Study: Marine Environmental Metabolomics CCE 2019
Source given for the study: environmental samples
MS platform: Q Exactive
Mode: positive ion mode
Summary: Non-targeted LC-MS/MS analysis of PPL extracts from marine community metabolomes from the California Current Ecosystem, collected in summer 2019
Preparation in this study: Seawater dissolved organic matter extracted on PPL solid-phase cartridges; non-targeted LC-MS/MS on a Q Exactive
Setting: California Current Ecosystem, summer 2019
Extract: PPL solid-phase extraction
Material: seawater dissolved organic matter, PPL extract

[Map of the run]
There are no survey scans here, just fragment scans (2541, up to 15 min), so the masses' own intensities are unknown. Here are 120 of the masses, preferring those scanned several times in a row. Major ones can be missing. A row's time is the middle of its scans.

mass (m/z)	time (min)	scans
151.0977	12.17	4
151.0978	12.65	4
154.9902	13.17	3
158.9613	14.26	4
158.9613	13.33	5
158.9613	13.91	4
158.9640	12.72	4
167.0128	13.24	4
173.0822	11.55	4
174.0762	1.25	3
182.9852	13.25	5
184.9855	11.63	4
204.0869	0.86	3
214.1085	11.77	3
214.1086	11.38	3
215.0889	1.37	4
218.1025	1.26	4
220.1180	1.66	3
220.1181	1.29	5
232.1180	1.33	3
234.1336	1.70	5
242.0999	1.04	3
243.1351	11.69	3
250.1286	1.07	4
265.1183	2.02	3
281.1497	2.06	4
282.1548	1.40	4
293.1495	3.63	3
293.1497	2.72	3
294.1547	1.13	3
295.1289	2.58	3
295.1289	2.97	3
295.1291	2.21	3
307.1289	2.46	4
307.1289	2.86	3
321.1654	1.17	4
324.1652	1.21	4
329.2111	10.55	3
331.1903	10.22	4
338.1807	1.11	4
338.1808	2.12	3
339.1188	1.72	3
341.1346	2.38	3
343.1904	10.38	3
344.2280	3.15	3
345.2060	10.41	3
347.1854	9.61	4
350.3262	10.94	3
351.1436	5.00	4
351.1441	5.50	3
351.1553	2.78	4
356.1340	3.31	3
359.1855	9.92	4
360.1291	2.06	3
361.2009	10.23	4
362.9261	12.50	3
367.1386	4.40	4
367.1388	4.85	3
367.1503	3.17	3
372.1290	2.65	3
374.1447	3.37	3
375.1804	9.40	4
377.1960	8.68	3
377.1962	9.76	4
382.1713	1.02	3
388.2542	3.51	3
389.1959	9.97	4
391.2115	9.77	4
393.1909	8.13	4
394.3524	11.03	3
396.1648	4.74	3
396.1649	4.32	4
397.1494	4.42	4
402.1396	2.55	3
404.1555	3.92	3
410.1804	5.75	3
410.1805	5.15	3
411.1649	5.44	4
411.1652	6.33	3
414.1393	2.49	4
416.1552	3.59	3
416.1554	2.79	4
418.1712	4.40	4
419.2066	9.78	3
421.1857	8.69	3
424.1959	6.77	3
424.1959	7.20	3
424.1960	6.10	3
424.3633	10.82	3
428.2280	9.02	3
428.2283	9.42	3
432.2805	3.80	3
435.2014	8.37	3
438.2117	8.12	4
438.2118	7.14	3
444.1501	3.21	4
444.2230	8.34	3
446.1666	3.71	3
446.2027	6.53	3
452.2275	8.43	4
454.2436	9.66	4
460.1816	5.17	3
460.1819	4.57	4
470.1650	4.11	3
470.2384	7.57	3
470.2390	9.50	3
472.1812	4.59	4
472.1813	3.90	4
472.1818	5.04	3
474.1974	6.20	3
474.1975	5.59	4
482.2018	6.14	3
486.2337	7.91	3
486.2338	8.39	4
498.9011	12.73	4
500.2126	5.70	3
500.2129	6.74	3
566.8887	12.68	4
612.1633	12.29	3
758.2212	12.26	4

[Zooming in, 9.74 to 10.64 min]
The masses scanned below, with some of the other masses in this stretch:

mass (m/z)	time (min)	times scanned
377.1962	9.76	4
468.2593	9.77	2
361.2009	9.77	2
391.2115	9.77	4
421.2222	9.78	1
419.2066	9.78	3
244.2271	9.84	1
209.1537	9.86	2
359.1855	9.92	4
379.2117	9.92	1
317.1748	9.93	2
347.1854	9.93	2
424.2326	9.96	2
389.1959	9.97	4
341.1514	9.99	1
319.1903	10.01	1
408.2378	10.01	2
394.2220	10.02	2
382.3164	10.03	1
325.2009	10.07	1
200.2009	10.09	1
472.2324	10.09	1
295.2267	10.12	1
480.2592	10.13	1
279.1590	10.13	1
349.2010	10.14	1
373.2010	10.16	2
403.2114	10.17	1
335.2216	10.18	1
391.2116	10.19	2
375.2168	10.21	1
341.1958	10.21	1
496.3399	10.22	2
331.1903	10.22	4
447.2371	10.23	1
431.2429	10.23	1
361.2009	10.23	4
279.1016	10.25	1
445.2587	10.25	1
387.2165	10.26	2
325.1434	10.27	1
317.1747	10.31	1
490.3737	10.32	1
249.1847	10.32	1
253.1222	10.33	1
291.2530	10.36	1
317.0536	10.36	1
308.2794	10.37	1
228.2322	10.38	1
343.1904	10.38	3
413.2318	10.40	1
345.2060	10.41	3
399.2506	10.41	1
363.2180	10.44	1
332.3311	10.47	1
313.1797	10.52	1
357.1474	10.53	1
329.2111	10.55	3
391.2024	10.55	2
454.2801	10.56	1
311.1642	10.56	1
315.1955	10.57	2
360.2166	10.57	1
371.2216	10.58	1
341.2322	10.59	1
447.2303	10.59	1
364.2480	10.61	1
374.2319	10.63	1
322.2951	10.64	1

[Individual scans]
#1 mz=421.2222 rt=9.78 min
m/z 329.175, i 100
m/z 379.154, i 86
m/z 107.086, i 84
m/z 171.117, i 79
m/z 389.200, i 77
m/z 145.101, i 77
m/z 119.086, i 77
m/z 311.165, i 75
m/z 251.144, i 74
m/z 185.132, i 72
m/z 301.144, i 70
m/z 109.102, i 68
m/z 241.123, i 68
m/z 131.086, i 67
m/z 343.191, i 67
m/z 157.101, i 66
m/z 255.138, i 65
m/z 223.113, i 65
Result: The ion is C23H33O7+. This ion alone may not settle the call.
Peaks: 343.191 = C21H27O4+ loss of C2H6O3; 329.175 = C20H25O4+ loss of C3H8O3; 311.165 = C20H23O3+; 301.144 = C18H21O4+; 255.138 = C17H19O2+; 241.123 = C16H17O2+; 223.113 = C16H15O+; 185.132 = C14H17+; 171.117 = C13H15+; 157.101 = C12H13+; 145.101 = C11H13+; 131.086 = C10H11+; 119.086 = C9H11+; 109.102 = C8H13+; 107.086 = C8H11+

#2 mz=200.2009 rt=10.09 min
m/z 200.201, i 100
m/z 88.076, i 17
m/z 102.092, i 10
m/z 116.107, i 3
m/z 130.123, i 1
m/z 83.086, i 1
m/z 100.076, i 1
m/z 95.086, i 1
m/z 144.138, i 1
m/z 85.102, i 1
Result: Likely Dodecanamide, CCCCCCCCCCCC(N)=O or a close isomer (C12H25NO, [M+H]+). Class: Fatty Acyls.
Peaks: 200.201 = C12H26NO+ (precursor); 130.123 = C7H16NO+ loss of C5H10; 116.107 = C6H14NO+ loss of C6H12; 102.092 = C5H12NO+ loss of C7H14; 100.076 = C5H10NO+; 88.076 = C4H10NO+; 83.086 = C6H11+

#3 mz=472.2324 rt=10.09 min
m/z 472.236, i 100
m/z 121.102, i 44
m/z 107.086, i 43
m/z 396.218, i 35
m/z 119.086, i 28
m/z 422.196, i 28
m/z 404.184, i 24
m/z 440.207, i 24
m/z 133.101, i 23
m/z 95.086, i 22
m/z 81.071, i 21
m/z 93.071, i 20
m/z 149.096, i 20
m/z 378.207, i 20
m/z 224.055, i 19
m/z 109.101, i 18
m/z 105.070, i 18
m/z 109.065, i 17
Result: Best ion formula, uncertain: C26H34NO7+.
Peaks: 472.236 = C26H34NO7+ (precursor); 440.207 = C25H30NO6+ loss of CH4O; 404.184 = C22H28O7+•; 396.218 = C24H30NO4+ loss of C2H4O3; 378.207 = C24H28NO3+ loss of C2H6O4; 224.055 = C10H10NO5+; 149.096 = C10H13O+; 133.101 = C10H13+; 121.102 = C9H13+; 119.086 = C9H11+; 109.101 = C8H13+; 109.065 = C7H9O+; 107.086 = C8H11+; 105.070 = C8H9+; 95.086 = C7H11+; 93.071 = C7H9+; 81.071 = C6H9+

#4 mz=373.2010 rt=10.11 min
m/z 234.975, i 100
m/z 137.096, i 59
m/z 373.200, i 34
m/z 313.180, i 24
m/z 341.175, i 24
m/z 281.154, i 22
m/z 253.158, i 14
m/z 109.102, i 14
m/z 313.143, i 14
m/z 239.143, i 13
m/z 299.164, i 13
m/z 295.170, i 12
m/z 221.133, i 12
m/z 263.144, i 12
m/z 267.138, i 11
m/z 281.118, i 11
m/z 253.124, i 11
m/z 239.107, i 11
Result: The ion is C22H29O5+.
Peaks: 373.200 = C22H29O5+ (precursor); 341.175 = C21H25O4+ loss of CH4O; 313.180 = C20H25O3+ loss of C2H4O2; 313.143 = C19H21O4+ loss of C3H8O; 299.164 = C19H23O3+ loss of C3H6O2; 295.170 = C20H23O2+ loss of C2H6O3; 281.154 = C19H21O2+ loss of C3H8O3; 267.138 = C18H19O2+; 263.144 = C19H19O+; 253.124 = C17H17O2+; 239.107 = C16H15O2+; 221.133 = C17H17+; 137.096 = C9H13O+; 109.102 = C8H13+

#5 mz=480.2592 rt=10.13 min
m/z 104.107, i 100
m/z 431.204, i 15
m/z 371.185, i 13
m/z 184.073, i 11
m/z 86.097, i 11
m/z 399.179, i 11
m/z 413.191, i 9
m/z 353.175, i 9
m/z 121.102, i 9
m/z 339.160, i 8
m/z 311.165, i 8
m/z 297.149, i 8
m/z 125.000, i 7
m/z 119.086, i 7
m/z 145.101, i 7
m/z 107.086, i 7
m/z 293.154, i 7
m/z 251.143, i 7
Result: The ion is C25H38NO8+. This scan alone may not settle the call.
Peaks: 353.175 = C22H25O4+; 251.143 = C18H19O+; 145.101 = C11H13+; 121.102 = C9H13+; 119.086 = C9H11+; 107.086 = C8H11+

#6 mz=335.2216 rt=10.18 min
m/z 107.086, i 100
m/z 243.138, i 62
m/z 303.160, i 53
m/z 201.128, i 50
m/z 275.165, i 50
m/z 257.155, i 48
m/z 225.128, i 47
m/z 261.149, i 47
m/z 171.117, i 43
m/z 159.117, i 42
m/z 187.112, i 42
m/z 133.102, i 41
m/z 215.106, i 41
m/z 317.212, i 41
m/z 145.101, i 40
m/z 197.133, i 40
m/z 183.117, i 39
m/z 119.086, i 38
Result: Likely formula C20H30O4 ([M+H]+, ion C20H31O4+).
Peaks: 317.212 = C20H29O3+ loss of H2O; 275.165 = C17H23O3+ loss of C3H8O; 261.149 = C16H21O3+ loss of C4H10O; 257.155 = C17H21O2+; 201.128 = C14H17O+; 187.112 = C13H15O+; 183.117 = C14H15+; 171.117 = C13H15+; 159.117 = C12H15+; 145.101 = C11H13+; 133.102 = C10H13+; 119.086 = C9H11+; 107.086 = C8H11+

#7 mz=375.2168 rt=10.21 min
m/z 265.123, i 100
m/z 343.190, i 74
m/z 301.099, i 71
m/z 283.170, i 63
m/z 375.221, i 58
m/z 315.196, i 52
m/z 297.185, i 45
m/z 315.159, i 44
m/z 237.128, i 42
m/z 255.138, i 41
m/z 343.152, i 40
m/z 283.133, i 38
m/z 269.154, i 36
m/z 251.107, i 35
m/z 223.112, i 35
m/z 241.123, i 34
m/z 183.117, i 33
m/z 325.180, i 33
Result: No annotation.

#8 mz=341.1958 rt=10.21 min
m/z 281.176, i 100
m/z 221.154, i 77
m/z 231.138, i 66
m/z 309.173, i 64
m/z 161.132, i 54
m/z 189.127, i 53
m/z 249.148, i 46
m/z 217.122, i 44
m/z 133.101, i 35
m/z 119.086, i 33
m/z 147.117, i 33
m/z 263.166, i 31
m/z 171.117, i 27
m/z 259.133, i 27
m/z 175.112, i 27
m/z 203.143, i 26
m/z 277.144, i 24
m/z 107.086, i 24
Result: Best ion formula, uncertain: C18H29O6+.
Peaks: 281.176 = C16H25O4+ loss of C2H4O2; 277.144 = C16H21O4+; 263.166 = C16H23O3+ loss of C2H6O3; 259.133 = C16H19O3+; 249.148 = C15H21O3+ loss of C3H8O3; 231.138 = C15H19O2+; 221.154 = C14H21O2+; 203.143 = C14H19O+; 189.127 = C13H17O+; 175.112 = C12H15O+; 171.117 = C13H15+; 161.132 = C12H17+; 147.117 = C11H15+; 133.101 = C10H13+; 119.086 = C9H11+; 107.086 = C8H11+

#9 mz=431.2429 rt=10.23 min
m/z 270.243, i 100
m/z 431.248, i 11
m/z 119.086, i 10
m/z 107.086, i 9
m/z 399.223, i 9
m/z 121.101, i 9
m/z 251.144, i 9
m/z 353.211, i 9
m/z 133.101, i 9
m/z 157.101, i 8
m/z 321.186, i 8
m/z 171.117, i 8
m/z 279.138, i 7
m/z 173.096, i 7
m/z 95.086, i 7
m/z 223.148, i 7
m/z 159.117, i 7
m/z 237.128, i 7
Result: Best ion formula, uncertain: C25H35O6+. Some main peaks are unassigned, so the spectrum may be mixed.

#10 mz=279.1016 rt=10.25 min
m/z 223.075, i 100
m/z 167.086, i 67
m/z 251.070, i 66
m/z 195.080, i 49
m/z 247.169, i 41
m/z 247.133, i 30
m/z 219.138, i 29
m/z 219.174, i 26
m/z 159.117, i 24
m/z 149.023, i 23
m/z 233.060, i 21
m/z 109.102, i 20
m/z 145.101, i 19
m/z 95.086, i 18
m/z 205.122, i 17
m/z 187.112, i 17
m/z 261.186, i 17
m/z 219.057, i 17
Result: Neutral losses: C2H6O to 233.060. Fragments with one fitting formula: 109.102 C8H13+, 95.086 C7H11+.

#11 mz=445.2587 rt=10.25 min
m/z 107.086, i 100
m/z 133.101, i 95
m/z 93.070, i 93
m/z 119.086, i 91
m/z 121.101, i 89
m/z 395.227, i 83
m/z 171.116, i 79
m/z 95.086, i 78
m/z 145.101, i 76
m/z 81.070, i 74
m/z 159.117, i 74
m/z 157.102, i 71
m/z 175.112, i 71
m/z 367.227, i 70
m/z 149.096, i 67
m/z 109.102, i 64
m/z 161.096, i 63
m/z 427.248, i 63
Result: The ion is C26H37O6+.
Peaks: 427.248 = C26H35O5+ loss of H2O; 367.227 = C24H31O3+ loss of C2H6O3; 175.112 = C12H15O+; 161.096 = C11H13O+; 159.117 = C12H15+; 157.102 = C12H13+; 149.096 = C10H13O+; 145.101 = C11H13+; 133.101 = C10H13+; 121.101 = C9H13+; 119.086 = C9H11+; 109.102 = C8H13+; 107.086 = C8H11+; 95.086 = C7H11+; 93.070 = C7H9+; 81.070 = C6H9+

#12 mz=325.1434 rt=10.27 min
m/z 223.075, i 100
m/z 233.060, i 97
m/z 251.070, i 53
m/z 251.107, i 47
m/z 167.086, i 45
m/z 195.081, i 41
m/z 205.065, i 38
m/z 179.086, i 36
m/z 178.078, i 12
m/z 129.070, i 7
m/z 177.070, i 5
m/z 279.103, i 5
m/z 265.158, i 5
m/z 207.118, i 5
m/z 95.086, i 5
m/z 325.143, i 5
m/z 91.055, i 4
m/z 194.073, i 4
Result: The ion is C20H21O4+.
Peaks: 325.143 = C20H21O4+ (precursor); 279.103 = C18H15O3+ loss of C2H6O; 251.107 = C17H15O2+ loss of C3H6O2; 251.070 = C16H11O3+ loss of C4H10O; 223.075 = C15H11O2+; 207.118 = C16H15+; 205.065 = C15H9O+; 195.081 = C14H11O+; 179.086 = C14H11+; 178.078 = C14H10+•; 177.070 = C14H9+; 167.086 = C13H11+; 129.070 = C10H9+; 95.086 = C7H11+; 91.055 = C7H7+

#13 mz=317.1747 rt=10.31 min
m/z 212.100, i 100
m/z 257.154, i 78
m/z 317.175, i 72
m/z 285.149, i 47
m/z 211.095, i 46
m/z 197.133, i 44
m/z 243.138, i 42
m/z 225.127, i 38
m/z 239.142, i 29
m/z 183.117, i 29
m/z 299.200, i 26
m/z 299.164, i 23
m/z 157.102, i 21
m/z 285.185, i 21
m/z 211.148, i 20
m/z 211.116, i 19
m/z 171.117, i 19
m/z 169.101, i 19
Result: The ion is C19H25O4+.
Peaks: 317.175 = C19H25O4+ (precursor); 299.164 = C19H23O3+ loss of H2O; 285.149 = C18H21O3+ loss of CH4O; 257.154 = C17H21O2+ loss of C2H4O2; 243.138 = C16H19O2+ loss of C3H6O2; 225.127 = C16H17O+ loss of C3H8O3; 211.148 = C16H19+; 197.133 = C15H17+; 183.117 = C14H15+; 171.117 = C13H15+; 169.101 = C13H13+; 157.102 = C12H13+

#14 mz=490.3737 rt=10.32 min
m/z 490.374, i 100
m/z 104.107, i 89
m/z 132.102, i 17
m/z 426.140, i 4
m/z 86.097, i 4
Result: Likely LDGCC 16:0, CCCCCCCCCCCCCCCC(=O)OCC(O)COC(OCC[N+](C)(C)C)C(=O)[O-] or a close isomer (C26H51NO7, [M+H]+).
Peaks: 490.374 = C26H52NO7+ (precursor); 132.102 = C6H14NO2+; 104.107 = C5H14NO+; 86.097 = C5H12N+

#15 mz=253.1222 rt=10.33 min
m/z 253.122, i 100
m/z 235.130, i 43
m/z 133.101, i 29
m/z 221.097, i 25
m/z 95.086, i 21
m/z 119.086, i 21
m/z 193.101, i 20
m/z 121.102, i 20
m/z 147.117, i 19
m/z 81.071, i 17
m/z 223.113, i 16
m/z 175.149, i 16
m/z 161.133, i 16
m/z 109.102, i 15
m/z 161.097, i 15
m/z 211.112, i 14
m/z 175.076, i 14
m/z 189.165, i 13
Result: The ion is C17H17O2+.
Peaks: 253.122 = C17H17O2+ (precursor); 223.113 = C16H15O+ loss of CH2O; 221.097 = C16H13O+ loss of CH4O; 211.112 = C15H15O+ loss of C2H2O; 193.101 = C15H13+ loss of C2H4O2; 175.076 = C11H11O2+ loss of C6H6; 161.097 = C11H13O+ loss of C6H4O; 133.101 = C10H13+; 121.102 = C9H13+; 119.086 = C9H11+; 95.086 = C7H11+; 81.071 = C6H9+

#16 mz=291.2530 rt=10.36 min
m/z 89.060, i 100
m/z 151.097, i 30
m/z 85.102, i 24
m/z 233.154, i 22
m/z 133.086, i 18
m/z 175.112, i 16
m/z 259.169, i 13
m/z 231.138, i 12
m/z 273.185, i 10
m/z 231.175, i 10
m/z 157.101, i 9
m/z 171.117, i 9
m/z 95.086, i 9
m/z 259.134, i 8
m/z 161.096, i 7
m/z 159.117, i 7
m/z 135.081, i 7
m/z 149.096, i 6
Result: Likely formula C16H34O4 ([M+H]+, ion C16H35O4+). Class: Organooxygen compounds.
Peaks: 151.097 = C6H15O4+; 95.086 = C7H11+; 85.102 = C6H13+
Chance of each structure for C16H34O4 [M+H]+: 38% 2-[2-(2-decoxyethoxy)ethoxy]ethanol, CCCCCCCCCCOCCOCCOCCO; 62% other

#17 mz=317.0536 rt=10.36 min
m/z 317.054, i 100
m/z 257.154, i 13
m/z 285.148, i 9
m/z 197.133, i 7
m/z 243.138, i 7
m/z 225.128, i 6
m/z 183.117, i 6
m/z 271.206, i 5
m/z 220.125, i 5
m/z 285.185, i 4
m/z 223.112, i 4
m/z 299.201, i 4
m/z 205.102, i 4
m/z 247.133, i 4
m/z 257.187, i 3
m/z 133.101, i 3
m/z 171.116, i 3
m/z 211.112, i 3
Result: No annotation.

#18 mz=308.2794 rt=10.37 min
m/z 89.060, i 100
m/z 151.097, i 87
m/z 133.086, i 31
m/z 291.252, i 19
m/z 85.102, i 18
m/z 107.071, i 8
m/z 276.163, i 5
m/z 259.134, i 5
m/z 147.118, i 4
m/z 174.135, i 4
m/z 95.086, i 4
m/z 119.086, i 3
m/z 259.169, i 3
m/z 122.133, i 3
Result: Elutes with scan 16, and together they fit one molecule, C16H34O4, as [M+H]+ there and [M+NH4]+ here. [M+NH4]+ of C16H34O4; a weak lead is 2-[2-(2-decoxyethoxy)ethoxy]ethanol, CCCCCCCCCCOCCOCCOCCO or something close to it. Class: Organooxygen compounds.
Peaks: 151.097 = C6H15O4+; 147.118 = C11H15+; 107.071 = C4H11O3+; 85.102 = C6H13+

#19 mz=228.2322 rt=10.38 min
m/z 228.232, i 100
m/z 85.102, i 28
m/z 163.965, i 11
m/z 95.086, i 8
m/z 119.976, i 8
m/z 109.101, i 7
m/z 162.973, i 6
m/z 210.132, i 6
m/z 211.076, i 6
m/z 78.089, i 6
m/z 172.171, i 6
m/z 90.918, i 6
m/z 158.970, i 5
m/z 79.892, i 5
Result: Likely formula C14H29NO ([M+H]+, ion C14H30NO+).

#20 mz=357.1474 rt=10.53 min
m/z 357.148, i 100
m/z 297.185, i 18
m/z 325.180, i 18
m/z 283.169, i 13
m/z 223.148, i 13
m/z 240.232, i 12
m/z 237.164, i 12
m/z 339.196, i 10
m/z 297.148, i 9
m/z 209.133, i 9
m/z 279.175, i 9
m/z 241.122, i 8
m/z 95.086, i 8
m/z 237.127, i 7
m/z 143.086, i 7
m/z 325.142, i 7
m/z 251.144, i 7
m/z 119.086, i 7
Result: Fragments with one fitting formula: 143.086 C11H11+, 119.086 C9H11+, 95.086 C7H11+.

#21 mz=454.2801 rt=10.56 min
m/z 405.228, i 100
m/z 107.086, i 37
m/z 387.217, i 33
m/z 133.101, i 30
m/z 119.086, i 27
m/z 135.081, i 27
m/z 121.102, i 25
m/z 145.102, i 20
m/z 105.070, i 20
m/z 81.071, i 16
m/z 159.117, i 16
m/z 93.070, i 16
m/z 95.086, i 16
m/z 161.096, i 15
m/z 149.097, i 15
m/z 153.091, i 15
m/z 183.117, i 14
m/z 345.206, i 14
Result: Likely formula C24H36O7 ([M+NH4]+, ion C24H40NO7+).
Peaks: 405.228 = C23H33O6+; 387.217 = C23H31O5+; 183.117 = C14H15+; 161.096 = C11H13O+; 159.117 = C12H15+; 153.091 = C9H13O2+; 149.097 = C10H13O+; 145.102 = C11H13+; 135.081 = C9H11O+; 133.101 = C10H13+; 121.102 = C9H13+; 119.086 = C9H11+; 107.086 = C8H11+; 105.070 = C8H9+; 95.086 = C7H11+; 93.070 = C7H9+; 81.071 = C6H9+

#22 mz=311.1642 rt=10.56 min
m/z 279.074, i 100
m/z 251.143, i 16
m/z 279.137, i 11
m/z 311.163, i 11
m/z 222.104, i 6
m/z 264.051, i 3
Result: Best ion formula, uncertain: C20H23O3+.

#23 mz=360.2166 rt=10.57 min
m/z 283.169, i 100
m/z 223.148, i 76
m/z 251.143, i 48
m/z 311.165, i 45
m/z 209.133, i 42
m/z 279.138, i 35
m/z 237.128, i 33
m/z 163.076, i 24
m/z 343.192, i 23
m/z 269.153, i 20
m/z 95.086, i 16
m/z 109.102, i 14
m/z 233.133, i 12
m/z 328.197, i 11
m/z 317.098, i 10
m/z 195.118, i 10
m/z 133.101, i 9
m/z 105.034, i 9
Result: Best ion formula, uncertain: C21H30NO4+.
Peaks: 343.192 = C21H27O4+ loss of NH3; 311.165 = C20H23O3+; 283.169 = C19H23O2+ loss of C2H7NO2; 279.138 = C19H19O2+; 251.143 = C18H19O+; 233.133 = C18H17+; 223.148 = C17H19+; 209.133 = C16H17+; 195.118 = C15H15+; 163.076 = C10H11O2+; 133.101 = C10H13+; 109.102 = C8H13+; 105.034 = C7H5O+; 95.086 = C7H11+

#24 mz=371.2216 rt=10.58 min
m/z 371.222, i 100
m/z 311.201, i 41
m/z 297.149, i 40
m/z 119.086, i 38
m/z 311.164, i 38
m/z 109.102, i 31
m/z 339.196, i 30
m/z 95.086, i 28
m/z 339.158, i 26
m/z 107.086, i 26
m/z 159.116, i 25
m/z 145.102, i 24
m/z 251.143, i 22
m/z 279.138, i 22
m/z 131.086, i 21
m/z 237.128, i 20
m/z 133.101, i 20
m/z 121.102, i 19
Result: The ion is C23H31O4+.
Peaks: 371.222 = C23H31O4+ (precursor); 339.196 = C22H27O3+ loss of CH4O; 311.201 = C21H27O2+ loss of C2H4O2; 311.164 = C20H23O3+ loss of C3H8O; 297.149 = C19H21O3+ loss of C4H10O; 251.143 = C18H19O+; 237.128 = C17H17O+; 159.116 = C12H15+; 145.102 = C11H13+; 133.101 = C10H13+; 131.086 = C10H11+; 121.102 = C9H13+; 119.086 = C9H11+; 109.102 = C8H13+; 107.086 = C8H11+; 95.086 = C7H11+

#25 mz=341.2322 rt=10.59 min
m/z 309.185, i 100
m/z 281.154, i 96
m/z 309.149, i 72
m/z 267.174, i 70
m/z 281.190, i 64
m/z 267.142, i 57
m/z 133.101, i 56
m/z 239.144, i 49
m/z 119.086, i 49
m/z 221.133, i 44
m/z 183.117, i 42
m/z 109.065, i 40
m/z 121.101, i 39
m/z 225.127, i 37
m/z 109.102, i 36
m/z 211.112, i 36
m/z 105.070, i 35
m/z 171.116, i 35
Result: Likely formula C19H32O5 ([M+H]+, ion C19H33O5+). This scan alone may not settle the call.
Peaks: 239.144 = C17H19O+; 225.127 = C16H17O+; 183.117 = C14H15+; 133.101 = C10H13+; 121.101 = C9H13+; 119.086 = C9H11+; 109.102 = C8H13+; 109.065 = C7H9O+; 105.070 = C8H9+

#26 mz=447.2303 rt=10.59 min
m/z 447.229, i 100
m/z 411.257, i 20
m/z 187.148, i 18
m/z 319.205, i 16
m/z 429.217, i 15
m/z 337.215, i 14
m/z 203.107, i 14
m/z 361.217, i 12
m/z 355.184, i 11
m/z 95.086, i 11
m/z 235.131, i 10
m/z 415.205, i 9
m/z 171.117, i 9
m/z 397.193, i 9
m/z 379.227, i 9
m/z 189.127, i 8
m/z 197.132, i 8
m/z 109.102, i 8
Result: Neutral losses: CH4O to 415.205. Fragments with one fitting formula: 171.117 C13H15+, 109.102 C8H13+, 95.086 C7H11+.

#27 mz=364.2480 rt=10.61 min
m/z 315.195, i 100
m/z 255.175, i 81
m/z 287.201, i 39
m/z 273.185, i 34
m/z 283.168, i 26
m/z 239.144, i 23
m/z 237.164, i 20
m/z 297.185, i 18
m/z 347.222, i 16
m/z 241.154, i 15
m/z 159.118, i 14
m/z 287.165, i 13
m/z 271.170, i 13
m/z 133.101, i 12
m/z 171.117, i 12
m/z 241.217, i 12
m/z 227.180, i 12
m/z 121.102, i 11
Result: The ion is C21H34NO4+.
Peaks: 347.222 = C21H31O4+ loss of NH3; 315.195 = C20H27O3+; 297.185 = C20H25O2+; 287.201 = C19H27O2+ loss of C2H7NO2; 287.165 = C18H23O3+; 273.185 = C18H25O2+ loss of C3H9NO2; 271.170 = C18H23O2+; 255.175 = C18H23O+; 241.217 = C15H29O2+; 237.164 = C18H21+; 227.180 = C17H23+; 171.117 = C13H15+; 159.118 = C12H15+; 133.101 = C10H13+; 121.102 = C9H13+

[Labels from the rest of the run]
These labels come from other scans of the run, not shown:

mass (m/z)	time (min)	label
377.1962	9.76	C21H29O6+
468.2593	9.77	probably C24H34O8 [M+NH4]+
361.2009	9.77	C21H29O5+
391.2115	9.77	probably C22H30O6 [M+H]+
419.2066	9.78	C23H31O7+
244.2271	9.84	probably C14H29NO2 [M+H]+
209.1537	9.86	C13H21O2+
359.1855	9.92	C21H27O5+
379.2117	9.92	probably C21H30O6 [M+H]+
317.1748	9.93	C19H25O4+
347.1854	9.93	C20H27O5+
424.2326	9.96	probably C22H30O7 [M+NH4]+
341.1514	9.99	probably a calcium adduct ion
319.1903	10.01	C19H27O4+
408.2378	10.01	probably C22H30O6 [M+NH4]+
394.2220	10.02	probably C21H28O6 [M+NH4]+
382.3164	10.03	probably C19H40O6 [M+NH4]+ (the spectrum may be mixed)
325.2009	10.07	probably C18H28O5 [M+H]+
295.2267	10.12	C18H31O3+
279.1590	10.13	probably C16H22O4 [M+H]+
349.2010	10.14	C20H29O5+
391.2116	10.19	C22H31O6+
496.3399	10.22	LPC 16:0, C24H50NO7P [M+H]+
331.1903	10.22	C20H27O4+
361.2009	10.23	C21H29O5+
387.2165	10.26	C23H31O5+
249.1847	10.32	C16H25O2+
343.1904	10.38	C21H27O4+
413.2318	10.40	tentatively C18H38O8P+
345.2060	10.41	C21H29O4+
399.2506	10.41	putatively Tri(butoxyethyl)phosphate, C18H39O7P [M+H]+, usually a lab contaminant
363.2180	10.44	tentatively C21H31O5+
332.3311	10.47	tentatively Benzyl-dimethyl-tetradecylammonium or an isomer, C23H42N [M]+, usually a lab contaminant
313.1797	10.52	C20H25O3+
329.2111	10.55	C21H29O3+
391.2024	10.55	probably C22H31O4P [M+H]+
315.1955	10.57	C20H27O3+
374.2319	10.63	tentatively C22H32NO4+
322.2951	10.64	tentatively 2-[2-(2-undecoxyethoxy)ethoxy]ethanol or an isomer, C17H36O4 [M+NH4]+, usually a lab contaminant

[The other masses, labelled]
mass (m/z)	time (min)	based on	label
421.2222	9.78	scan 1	probably C23H33O7+
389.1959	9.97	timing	probably [M+H-H2O]+ of the molecule that gives 424.2326 (C22H30O7)
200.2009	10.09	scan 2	likely Dodecanamide or an isomer, C12H25NO [M+H]+, usually a lab contaminant
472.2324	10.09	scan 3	tentatively C26H34NO7+
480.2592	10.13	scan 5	probably C25H38NO8+
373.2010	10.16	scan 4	C22H29O5+
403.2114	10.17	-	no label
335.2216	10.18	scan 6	probably C20H30O4 [M+H]+
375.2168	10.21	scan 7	no label
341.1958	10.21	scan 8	tentatively C18H29O6+
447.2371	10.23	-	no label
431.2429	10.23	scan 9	tentatively C25H35O6+ (the spectrum may be mixed)
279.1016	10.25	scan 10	no label
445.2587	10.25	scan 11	C26H37O6+
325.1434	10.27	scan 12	C20H21O4+
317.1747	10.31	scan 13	C19H25O4+
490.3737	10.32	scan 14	likely LDGCC 16:0 or an isomer, C26H51NO7 [M+H]+
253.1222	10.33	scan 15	C17H17O2+
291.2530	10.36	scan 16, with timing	probably [M+H]+ of the molecule that gives 308.2794 (tentatively 2-[2-(2-decoxyethoxy)ethoxy]ethanol or an isomer), usually a lab contaminant
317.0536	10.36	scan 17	no label
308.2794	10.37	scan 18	tentatively 2-[2-(2-decoxyethoxy)ethoxy]ethanol or an isomer, C16H34O4 [M+NH4]+, usually a lab contaminant
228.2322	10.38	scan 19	probably C14H29NO [M+H]+
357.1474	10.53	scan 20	no label
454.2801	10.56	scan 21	probably C24H36O7 [M+NH4]+
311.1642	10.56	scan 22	tentatively C20H23O3+
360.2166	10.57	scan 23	tentatively C21H30NO4+
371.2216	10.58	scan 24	C23H31O4+
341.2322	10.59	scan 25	probably C19H32O5 [M+H]+
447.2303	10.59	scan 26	no label
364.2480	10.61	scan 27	C21H34NO4+

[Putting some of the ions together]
- At 9.96 min, 2 masses probably come from one molecule, C22H30O7: 424.2326 [M+NH4]+ and 389.1959 [M+H-H2O]+.
- At 10.37 min, 2 masses probably come from one molecule, tentatively 2-[2-(2-decoxyethoxy)ethoxy]ethanol or an isomer (C16H34O4), usually a lab contaminant: 308.2794 [M+NH4]+ and 291.2530 [M+H]+.